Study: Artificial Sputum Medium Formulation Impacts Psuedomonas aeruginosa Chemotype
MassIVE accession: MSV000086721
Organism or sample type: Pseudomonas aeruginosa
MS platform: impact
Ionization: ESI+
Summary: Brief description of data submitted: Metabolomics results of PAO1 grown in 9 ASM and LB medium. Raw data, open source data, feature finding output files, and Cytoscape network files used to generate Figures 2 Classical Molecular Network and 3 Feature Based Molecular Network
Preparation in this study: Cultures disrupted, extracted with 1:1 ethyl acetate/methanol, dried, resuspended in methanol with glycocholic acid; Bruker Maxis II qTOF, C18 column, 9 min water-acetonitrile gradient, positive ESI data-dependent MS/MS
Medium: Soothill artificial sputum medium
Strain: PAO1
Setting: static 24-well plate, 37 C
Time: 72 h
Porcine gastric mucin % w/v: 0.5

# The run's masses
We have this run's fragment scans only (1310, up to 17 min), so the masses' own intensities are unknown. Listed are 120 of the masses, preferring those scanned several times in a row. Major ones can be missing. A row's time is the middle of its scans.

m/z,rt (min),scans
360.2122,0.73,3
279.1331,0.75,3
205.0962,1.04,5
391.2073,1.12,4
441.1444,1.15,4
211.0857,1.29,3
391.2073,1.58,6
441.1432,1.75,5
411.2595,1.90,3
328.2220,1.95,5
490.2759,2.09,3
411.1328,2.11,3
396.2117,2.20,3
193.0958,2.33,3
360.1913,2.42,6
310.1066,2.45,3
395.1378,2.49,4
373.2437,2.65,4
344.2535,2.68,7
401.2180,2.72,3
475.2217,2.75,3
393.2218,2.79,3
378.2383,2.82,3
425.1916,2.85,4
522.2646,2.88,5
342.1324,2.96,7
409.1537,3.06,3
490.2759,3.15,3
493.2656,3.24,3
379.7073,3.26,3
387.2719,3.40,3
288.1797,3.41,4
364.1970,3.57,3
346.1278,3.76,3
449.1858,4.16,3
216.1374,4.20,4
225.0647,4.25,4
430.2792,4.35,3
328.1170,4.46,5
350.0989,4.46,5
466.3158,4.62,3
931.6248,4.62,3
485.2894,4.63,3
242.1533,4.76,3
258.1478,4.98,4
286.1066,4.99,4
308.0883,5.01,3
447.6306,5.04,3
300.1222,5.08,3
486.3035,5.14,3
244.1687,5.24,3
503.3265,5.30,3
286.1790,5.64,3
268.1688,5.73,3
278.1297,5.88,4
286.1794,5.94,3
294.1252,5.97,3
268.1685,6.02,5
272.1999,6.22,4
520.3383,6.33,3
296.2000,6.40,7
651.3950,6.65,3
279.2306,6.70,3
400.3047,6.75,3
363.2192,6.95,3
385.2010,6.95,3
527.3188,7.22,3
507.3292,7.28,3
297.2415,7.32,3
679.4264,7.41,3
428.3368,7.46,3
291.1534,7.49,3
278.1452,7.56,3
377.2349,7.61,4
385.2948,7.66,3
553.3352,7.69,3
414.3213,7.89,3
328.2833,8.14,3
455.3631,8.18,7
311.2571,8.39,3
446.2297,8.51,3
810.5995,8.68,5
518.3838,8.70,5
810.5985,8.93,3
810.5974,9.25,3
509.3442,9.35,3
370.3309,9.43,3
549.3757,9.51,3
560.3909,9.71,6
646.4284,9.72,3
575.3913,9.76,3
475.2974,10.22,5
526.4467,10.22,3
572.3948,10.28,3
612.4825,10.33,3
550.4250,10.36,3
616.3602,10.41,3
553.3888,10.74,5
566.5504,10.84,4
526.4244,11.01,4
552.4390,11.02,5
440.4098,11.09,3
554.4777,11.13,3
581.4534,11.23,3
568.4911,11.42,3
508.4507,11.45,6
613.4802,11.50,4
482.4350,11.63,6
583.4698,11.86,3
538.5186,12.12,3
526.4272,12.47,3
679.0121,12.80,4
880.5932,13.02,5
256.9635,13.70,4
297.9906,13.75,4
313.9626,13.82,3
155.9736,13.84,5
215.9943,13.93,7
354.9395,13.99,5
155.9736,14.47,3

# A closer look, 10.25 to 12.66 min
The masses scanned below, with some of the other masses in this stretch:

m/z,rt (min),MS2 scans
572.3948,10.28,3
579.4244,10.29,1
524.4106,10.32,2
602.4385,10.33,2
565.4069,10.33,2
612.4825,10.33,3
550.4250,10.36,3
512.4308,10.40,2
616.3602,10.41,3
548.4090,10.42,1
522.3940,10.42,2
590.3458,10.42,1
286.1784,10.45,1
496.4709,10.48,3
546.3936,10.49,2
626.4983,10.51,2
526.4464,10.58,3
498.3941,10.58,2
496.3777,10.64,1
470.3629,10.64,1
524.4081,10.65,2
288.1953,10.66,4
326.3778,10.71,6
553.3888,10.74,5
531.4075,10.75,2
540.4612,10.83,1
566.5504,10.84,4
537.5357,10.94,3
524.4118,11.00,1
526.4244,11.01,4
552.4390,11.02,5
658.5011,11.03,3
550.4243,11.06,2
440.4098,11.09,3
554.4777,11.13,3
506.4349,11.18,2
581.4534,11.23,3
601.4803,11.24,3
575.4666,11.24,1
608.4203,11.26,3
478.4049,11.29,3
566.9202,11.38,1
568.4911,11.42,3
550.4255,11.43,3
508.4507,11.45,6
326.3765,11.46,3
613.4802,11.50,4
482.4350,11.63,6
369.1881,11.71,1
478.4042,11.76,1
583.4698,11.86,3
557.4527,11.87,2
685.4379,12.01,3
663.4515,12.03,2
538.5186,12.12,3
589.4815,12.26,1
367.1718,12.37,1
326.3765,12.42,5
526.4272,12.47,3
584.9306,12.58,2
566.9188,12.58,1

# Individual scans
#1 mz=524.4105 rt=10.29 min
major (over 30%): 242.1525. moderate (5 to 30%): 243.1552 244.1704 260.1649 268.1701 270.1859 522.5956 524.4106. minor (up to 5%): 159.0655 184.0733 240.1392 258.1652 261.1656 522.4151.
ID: Ion C34H54NO3+, likely [M+H]+ of C34H53NO3; structure open. A better scan would help confirm this. Confidence 0.86.
Assigned peaks:
  524.4106 C34H54NO3+ (precursor)
  270.1859 C18H24NO+
  268.1701 C18H22NO+
  260.1649 C16H22NO2+
  244.1704 C16H22NO+
  242.1525 C16H20NO+
  240.1392 C16H18NO+

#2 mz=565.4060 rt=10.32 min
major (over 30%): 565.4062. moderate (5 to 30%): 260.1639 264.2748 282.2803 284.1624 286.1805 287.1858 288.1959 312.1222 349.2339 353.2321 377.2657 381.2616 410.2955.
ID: Best ion formula, uncertain: C40H53O2+. This spectrum alone may not be enough to confirm it. Some main peaks are unassigned, so the spectrum may be mixed.

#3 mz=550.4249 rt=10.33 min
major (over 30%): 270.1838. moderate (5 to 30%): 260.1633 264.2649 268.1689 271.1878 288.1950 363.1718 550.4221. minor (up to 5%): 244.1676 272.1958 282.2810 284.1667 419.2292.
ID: Best ion formula, uncertain: C36H56NO3+. Confidence 0.53.
Assigned peaks:
  550.4221 C36H56NO3+ (precursor)
  288.1950 C18H26NO2+
  270.1838 C18H24NO+
  268.1689 C18H22NO+
  260.1633 C16H22NO2+
Chance of each structure for C36H55NO3 [M+H]+:
  CCCCCC=CCC=CCCCCCCCC(=O)OCCCCCCCCCc1cc(=O)c2ccccc2[nH]1 (in silico) (0.11)
  not listed (0.89)

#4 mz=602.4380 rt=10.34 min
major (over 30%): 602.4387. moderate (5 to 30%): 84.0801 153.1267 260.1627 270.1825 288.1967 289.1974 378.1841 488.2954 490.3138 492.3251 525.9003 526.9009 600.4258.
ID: Best ion formula, uncertain: C34H61NNaO6+. A better scan would help confirm this. Confidence 0.73.
Assigned peaks:
  602.4387 C34H61NNaO6+ (precursor)
  492.3251 C26H47NNaO6+
  490.3138 C26H45NNaO6+
  488.2954 C26H43NNaO6+
  378.1841 C18H29NNaO6+
  289.1974 C15H29O5+
  288.1967 C18H26NO2+
  153.1267 C10H17O+
  84.0801 C5H10N+

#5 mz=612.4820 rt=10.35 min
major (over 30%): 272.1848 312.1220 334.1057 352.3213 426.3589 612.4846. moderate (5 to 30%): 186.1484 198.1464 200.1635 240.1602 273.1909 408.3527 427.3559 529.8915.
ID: Unknown.

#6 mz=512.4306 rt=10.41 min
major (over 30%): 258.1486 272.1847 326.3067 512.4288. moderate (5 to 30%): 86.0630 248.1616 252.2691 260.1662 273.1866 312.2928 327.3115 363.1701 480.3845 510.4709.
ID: Ranked ion formulas (unconfirmed): C30H58NO5+, score 0.50. Assuming C30H58NO5+: peaks explained: 326.3067 C20H40NO2+, 272.1847 C14H26NO4+, 260.1662 C16H22NO2+, 252.2691 C17H34N+.

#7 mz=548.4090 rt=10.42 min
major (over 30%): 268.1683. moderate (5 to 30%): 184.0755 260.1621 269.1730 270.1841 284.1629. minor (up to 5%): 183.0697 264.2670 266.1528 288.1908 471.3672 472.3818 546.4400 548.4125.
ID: Best ion formula, uncertain: C36H54NO3+. Confidence 0.50.
Assigned peaks:
  548.4125 C36H54NO3+ (precursor)
  284.1629 C18H22NO2+
  270.1841 C18H24NO+
  268.1683 C18H22NO+
  260.1621 C16H22NO2+
  184.0755 C12H10NO+

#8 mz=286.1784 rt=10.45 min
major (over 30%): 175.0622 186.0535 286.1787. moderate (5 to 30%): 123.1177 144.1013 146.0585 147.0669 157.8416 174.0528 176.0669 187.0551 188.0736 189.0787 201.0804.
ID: Ion C18H24NO2+, likely [M+H]+ of C18H23NO2; structure open. Confidence 0.78.
Assigned peaks:
  286.1787 C18H24NO2+ (precursor)
  186.0535 C11H8NO2+
  174.0528 C10H8NO2+
  146.0585 C9H8NO+
  144.1013 C7H14NO2+
  123.1177 C9H15+
Chance of each structure for C18H23NO2 [M+H]+:
  1-hydroxy-2-(non-1-en-1-yl)quinolin-4-one, CCCCCCCC=Cc1cc(=O)c2ccccc2n1O (0.13)
  1-hydroxy-2-[(E)-non-2-enyl]quinolin-4-one, CCCCCCC=CCc1cc(=O)c2ccccc2n1O (0.05)
  3-(3-cyclohexylpropyl)-4-hydroxy-1H-quinolin-2-one, O=c1[nH]c2ccccc2c(O)c1CCCC1CCCCC1 (0.04)
  not listed (0.78)

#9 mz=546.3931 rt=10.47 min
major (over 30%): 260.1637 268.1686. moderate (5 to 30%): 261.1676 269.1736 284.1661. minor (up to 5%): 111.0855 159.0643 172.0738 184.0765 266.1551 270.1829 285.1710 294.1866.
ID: Ranked ion formulas (unconfirmed): C29H57NO6P+, score 0.13.

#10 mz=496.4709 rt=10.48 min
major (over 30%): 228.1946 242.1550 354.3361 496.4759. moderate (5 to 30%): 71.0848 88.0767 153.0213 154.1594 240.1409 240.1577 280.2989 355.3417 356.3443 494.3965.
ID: Ranked ion formulas (unconfirmed): C31H62NO3+, score 0.79. Top candidate: [M+H]+ of C31H61NO3. Assuming C31H62NO3+: fragment formulas: 354.3361 C22H44NO2+, 280.2989 C19H38N+, 228.1946 C13H26NO2+, 154.1594 C10H20N+, 88.0767 C4H10NO+, 71.0848 C5H11+.

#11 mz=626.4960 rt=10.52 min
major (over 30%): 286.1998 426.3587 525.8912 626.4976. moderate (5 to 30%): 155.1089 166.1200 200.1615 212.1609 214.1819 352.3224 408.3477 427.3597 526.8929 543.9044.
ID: Unknown.

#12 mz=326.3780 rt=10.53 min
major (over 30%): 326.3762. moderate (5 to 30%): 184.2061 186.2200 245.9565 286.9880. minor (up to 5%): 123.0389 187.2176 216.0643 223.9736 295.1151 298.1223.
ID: [M]+ of C22H48N; a weak lead is Didecyl-dimethylammonium, CCCCCCCCCC[N+](C)(C)CCCCCCCCCC or something close to it.

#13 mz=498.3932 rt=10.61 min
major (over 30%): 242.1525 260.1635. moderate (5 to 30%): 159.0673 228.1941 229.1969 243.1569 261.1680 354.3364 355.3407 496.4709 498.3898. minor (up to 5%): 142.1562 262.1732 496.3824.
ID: Ion C32H52NO3+, likely [M+H]+ of C32H51NO3; structure open. Confidence 0.70.
Assigned peaks:
  498.3898 C32H52NO3+ (precursor)
  354.3364 C22H44NO2+
  260.1635 C16H22NO2+
  242.1525 C16H20NO+
  228.1941 C13H26NO2+
Chance of each structure for C32H51NO3 [M+H]+:
  CCCCCCCCCCCCCCCC(=O)OCCCCCCCc1cc(=O)c2ccccc2[nH]1 (in silico) (0.13)
  not listed (0.87)

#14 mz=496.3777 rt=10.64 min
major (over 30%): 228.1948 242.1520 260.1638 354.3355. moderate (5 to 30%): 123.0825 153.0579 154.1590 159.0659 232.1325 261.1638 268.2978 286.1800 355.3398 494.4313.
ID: Fragments with one fitting formula: 154.1590 C10H20N+.

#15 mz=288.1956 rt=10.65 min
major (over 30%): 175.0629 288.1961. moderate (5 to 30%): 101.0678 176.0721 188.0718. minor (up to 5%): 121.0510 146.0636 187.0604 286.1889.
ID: Composition C18H26NO2+; not identified further. Confidence 1.00.
Assigned peaks:
  188.0718 C11H10NO2+

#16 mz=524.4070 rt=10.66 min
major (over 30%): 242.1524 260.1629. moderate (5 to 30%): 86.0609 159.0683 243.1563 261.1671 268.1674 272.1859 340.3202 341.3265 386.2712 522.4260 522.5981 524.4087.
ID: Ion C34H54NO3+, likely [M+H]+ of C34H53NO3; structure open. Confidence 0.83.
Assigned peaks:
  524.4087 C34H54NO3+ (precursor)
  386.2712 C24H36NO3+
  340.3202 C21H42NO2+
  268.1674 C18H22NO+
  260.1629 C16H22NO2+
  242.1524 C16H20NO+
  86.0609 C4H8NO+
Chance of each structure for C34H53NO3 [M+H]+:
  CCCCCCCCC=CCCCCCCCC(=O)OCCCCCCCc1cc(=O)c2ccccc2[nH]1 (in silico) (0.18)
  not listed (0.82)

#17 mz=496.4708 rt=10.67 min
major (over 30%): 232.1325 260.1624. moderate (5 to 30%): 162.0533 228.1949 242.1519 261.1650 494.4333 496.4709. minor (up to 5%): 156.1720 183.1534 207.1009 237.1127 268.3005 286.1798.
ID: Ranked ion formulas (unconfirmed): C31H62NO3+, score 0.81. Top candidate: [M+H]+ of C31H61NO3.

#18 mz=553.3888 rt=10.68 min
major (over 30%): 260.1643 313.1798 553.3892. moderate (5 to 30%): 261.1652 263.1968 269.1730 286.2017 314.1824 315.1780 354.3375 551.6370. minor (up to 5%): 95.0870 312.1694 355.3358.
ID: Best ion formula, uncertain: C30H58NaO5S+. A better scan would help confirm this. Confidence 0.69.
Assigned peaks:
  553.3892 C30H58NaO5S+ (precursor)
  263.1968 C15H28NaO2+
Chance of each structure for C30H58O5S [M+Na]+:
  Didodecyl 3,3'-sulphinylbispropionate, CCCCCCCCCCCCOC(=O)CC[S+]([O-])CCC(=O)OCCCCCCCCCCCC (0.24)
  not listed (0.76)

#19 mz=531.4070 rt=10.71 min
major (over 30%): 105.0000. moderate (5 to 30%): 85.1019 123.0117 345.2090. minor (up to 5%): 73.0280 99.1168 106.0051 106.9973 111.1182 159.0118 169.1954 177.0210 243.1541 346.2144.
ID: Ion C30H59O5S+, likely [M+H]+ of C30H58O5S; structure open. Confidence 0.98.
Assigned peaks:
  345.2090 C18H33O4S+
  177.0210 C6H9O4S+
  123.0117 C3H7O3S+
  105.0000 C3H5O2S+
  99.1168 C7H15+
  85.1019 C6H13+
Chance of each structure for C30H58O5S [M+H]+:
  Didodecyl 3,3'-sulphinylbispropionate, CCCCCCCCCCCCOC(=O)CC[S+]([O-])CCC(=O)OCCCCCCCCCCCC (0.44)
  CCCCCCCCCCCCOC(=O)CCSCCC(=O)OCCCCCCC(O)CCCCC (0.04)
  CCCCCCCCCCCCOC(=O)CCSCC(O)C(=O)OCCCCCCCCCCCC (0.03)
  CCCCCCCCCCCCOC(=O)CCSCCC(=O)OCCCCCCCCCCCCO (in silico) (0.03)
  not listed (0.46)

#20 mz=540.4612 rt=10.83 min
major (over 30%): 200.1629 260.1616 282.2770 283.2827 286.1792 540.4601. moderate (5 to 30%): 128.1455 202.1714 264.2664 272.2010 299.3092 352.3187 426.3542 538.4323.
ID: A weak lead: Cer 32:2;O4, C32H61NO5, [M+H]+.

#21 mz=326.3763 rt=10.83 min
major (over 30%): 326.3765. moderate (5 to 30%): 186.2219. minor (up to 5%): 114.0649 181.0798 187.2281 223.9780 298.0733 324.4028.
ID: Didecyl-dimethylammonium, CCCCCCCCCC[N+](C)(C)CCCCCCCCCC or a close isomer (C22H48N, [M]+). Confidence 0.92. Class: Organonitrogen compounds.
Assigned peaks:
  326.3765 C22H48N+ (precursor)
  186.2219 C12H28N+

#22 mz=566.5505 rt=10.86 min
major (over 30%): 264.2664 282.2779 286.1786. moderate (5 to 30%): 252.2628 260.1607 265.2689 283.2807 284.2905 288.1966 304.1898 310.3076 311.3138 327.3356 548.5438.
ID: Lipid: Cer 18:1;O2/18:0 (C36H71NO3, [M+H]+). Double-bond positions are not determined.
Assigned peaks:
  310.3076 C20H40NO+
  282.2779 C18H36NO+
  264.2664 C18H34N+

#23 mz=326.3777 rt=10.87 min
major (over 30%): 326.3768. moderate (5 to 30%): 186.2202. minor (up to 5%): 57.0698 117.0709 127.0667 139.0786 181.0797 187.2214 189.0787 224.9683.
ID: [M]+ of C22H48N; a weak lead is Didecyl-dimethylammonium, CCCCCCCCCC[N+](C)(C)CCCCCCCCCC or something close to it.

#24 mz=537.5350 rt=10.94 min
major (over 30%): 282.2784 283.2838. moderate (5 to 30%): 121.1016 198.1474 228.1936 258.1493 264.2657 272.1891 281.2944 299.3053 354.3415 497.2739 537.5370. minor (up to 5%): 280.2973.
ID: Ion C34H69N2O2+, likely [M+H]+ of C34H68N2O2; structure open. A better scan would help confirm this. Confidence 0.91.
Assigned peaks:
  537.5370 C34H69N2O2+ (precursor)
  299.3053 C18H39N2O+
  282.2784 C18H36NO+
  281.2944 C18H37N2+
  280.2973 C19H38N+
  264.2657 C18H34N+
  228.1936 C13H26NO2+
  198.1474 C11H20NO2+
  121.1016 C9H13+
Chance of each structure for C34H68N2O2 [M+H]+:
  N-[2-(hexadecanoylamino)ethyl]hexadecanamide, CCCCCCCCCCCCCCCC(=O)NCCNC(=O)CCCCCCCCCCCCCCC (0.45)
  not listed (0.55)

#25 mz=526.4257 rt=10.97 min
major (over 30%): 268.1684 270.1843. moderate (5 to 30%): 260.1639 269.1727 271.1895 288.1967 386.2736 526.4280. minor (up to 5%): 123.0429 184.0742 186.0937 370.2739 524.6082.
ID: Ion C34H56NO3+, likely [M+H]+ of C34H55NO3; structure open. Confidence 0.72.
Assigned peaks:
  526.4280 C34H56NO3+ (precursor)
  288.1967 C18H26NO2+
  270.1843 C18H24NO+
  268.1684 C18H22NO+
  260.1639 C16H22NO2+
  123.0429 C7H7O2+
Chance of each structure for C34H55NO3 [M+H]+:
  CCCCCCCCCCCCCCCC(=O)OCCCCCCCCCc1cc(=O)c2ccccc2[nH]1 (in silico) (0.13)
  not listed (0.87)

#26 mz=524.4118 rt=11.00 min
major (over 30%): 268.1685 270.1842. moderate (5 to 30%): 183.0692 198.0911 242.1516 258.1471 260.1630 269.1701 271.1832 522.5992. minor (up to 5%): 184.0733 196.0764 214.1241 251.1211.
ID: Best ion formula, uncertain: C34H54NO3+. Confidence 0.66.
Assigned peaks:
  270.1842 C18H24NO+
  268.1685 C18H22NO+
  260.1630 C16H22NO2+
  258.1471 C16H20NO2+
  242.1516 C16H20NO+
  198.0911 C13H12NO+
  196.0764 C13H10NO+

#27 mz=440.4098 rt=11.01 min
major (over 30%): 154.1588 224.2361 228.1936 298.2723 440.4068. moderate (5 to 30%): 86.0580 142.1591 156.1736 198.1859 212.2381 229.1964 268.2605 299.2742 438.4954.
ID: Ranked ion formulas (unconfirmed): C27H54NO3+, score 0.78. Top candidate: [M+H]+ of C27H53NO3. Assuming C27H54NO3+: assigned ions: 298.2723 C18H36NO2+, 268.2605 C17H34NO+, 228.1936 C13H26NO2+, 224.2361 C15H30N+, 212.2381 C14H30N+, 198.1859 C12H24NO+, 156.1736 C10H22N+, 154.1588 C10H20N+, 142.1591 C9H20N+.

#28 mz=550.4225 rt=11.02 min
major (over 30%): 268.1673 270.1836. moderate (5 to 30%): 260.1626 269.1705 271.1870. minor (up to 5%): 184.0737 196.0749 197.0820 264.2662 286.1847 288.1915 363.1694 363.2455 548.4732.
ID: Best ion formula, uncertain: C36H56NO3+. Confidence 0.69.
Assigned peaks:
  270.1836 C18H24NO+
  268.1673 C18H22NO+
  260.1626 C16H22NO2+

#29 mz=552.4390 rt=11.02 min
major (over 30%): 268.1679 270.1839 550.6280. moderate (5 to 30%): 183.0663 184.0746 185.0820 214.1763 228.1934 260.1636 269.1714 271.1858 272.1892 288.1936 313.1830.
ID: Best ion formula, uncertain: C36H58NO3+. Confidence 0.65.
Assigned peaks:
  288.1936 C18H26NO2+
  270.1839 C18H24NO+
  268.1679 C18H22NO+
  260.1636 C16H22NO2+
  228.1934 C13H26NO2+
  184.0746 C12H10NO+

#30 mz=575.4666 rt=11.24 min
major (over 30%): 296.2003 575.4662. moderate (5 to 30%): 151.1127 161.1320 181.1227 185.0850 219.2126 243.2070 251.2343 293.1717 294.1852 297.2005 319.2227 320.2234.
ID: Fragments with one fitting formula: 161.1320 C12H17+, 151.1127 C10H15O+.

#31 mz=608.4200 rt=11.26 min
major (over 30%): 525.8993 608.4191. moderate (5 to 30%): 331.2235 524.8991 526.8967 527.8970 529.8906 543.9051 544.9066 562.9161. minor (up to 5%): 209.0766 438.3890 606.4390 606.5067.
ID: Best ion formula, uncertain: C36H60NNaO3P+. This ion alone may not settle the call. Some main peaks are unassigned, so the spectrum may be mixed.

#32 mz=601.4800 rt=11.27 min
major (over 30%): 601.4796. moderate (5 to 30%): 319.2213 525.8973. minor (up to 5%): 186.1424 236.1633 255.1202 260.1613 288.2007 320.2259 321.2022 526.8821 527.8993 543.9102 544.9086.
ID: Best ion formula, uncertain: C38H65O5+. A better scan would help confirm this.

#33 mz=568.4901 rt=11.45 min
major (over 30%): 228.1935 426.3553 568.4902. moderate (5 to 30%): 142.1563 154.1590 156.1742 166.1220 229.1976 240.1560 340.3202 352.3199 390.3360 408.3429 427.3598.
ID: Fragments with one fitting formula: 156.1742 C10H22N+, 154.1590 C10H20N+.

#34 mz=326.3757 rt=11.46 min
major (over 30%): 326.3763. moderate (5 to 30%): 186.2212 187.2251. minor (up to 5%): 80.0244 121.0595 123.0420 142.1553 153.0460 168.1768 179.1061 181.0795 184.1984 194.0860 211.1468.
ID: [M]+ of C22H48N; a weak lead is Didecyl-dimethylammonium, CCCCCCCCCC[N+](C)(C)CCCCCCCCCC or something close to it.

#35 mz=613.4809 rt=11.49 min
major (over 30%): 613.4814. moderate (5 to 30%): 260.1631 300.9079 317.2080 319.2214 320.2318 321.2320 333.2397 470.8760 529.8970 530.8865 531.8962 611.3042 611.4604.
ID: Best ion formula, uncertain: C39H65O5+. A better scan would help confirm this.

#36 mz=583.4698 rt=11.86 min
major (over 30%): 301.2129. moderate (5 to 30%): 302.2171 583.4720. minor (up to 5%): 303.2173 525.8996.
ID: Best ion formula, uncertain: C36H64NaO4+. A better scan would help confirm this. Confidence 0.70.

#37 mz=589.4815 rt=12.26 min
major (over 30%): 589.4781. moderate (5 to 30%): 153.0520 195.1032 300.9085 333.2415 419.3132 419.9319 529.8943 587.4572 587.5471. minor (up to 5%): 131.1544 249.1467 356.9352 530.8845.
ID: Best ion formula, uncertain: C37H65O5+. A better scan would help confirm this.

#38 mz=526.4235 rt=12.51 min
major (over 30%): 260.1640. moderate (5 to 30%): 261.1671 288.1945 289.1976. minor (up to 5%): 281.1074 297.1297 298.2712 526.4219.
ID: Best ion formula, uncertain: C34H56NO3+. Confidence 0.68.
Assigned peaks:
  526.4219 C34H56NO3+ (precursor)
  288.1945 C18H26NO2+
  260.1640 C16H22NO2+

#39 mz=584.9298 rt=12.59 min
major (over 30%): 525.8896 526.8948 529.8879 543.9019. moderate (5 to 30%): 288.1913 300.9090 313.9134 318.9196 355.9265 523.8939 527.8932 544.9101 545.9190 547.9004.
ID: Reads as inorganic or metal-containing ion. Confidence 0.80.

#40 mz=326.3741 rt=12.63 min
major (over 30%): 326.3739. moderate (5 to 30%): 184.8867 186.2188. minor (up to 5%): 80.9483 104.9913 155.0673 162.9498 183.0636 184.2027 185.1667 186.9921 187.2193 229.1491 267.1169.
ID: Best ion formula, uncertain: C22H48N+. A better scan would help confirm this.

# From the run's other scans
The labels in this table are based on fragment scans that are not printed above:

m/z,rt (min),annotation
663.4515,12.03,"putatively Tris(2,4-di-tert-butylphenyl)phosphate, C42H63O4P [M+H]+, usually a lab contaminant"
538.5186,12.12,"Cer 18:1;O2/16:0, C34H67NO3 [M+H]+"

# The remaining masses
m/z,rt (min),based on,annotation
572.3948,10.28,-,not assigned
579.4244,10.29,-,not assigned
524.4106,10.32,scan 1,probably C34H53NO3 [M+H]+
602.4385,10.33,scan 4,tentatively C34H61NNaO6+
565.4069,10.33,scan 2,tentatively C40H53O2+ (the spectrum may be mixed)
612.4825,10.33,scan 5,not assigned
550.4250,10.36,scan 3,tentatively C36H56NO3+
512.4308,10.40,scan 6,not assigned
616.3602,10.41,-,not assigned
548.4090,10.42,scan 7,tentatively C36H54NO3+
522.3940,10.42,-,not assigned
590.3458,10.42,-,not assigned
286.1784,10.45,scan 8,probably C18H23NO2 [M+H]+
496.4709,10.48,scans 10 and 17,not assigned
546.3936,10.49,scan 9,not assigned
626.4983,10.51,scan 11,not assigned
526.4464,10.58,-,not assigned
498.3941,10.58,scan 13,probably C32H51NO3 [M+H]+
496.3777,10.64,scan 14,not assigned
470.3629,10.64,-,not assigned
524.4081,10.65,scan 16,probably C34H53NO3 [M+H]+
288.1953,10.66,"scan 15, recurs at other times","C18H26NO2+ (perhaps background, or a peak's tail)"
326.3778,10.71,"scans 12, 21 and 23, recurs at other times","Didecyl-dimethylammonium or an isomer, C22H48N [M]+, usually a lab contaminant (perhaps background, or a peak's tail)"
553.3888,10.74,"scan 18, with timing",probably [M+Na]+ of the molecule that gives 531.4075 (C30H58O5S)
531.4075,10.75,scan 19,probably C30H58O5S [M+H]+
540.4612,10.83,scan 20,"tentatively Cer 32:2;O4, C32H61NO5 [M+H]+"
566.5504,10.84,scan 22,"Cer 18:1;O2/18:0, C36H71NO3 [M+H]+"
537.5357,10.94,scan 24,probably C34H68N2O2 [M+H]+
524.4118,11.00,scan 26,tentatively C34H54NO3+
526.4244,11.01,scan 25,probably C34H55NO3 [M+H]+
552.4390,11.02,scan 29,tentatively C36H58NO3+
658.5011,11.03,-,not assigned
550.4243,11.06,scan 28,tentatively C36H56NO3+
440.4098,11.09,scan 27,not assigned
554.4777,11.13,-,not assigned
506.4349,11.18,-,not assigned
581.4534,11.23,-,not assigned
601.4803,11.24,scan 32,tentatively C38H65O5+
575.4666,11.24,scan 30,not assigned
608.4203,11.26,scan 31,tentatively C36H60NNaO3P+ (the spectrum may be mixed)
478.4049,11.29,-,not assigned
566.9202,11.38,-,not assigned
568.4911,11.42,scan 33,not assigned
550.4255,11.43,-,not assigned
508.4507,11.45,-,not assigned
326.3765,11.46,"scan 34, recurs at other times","tentatively Didecyl-dimethylammonium or an isomer, C22H48N [M]+, usually a lab contaminant (perhaps background, or a peak's tail)"
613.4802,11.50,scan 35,tentatively C39H65O5+
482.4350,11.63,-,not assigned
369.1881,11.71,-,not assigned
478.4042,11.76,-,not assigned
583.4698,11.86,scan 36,tentatively C36H64NaO4+
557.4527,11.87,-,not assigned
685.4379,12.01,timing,"probably [M+Na]+ of the molecule that gives 663.4515 (putatively Tris(2,4-di-tert-butylphenyl)phosphate), usually a lab contaminant"
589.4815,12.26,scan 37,tentatively C37H65O5+
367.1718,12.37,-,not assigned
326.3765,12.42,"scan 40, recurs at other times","tentatively C22H48N+ (perhaps background, or a peak's tail)"
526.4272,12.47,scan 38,tentatively C34H56NO3+
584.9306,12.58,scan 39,probably an inorganic or metal-containing ion
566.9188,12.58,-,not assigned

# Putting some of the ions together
- At 10.75 min, 2 masses probably come from one molecule, C30H58O5S: 531.4075 [M+H]+ and 553.3888 [M+Na]+.
- At 12.03 min, 2 masses probably come from one molecule, putatively Tris(2,4-di-tert-butylphenyl)phosphate (C42H63O4P), usually a lab contaminant: 663.4515 [M+H]+ and 685.4379 [M+Na]+.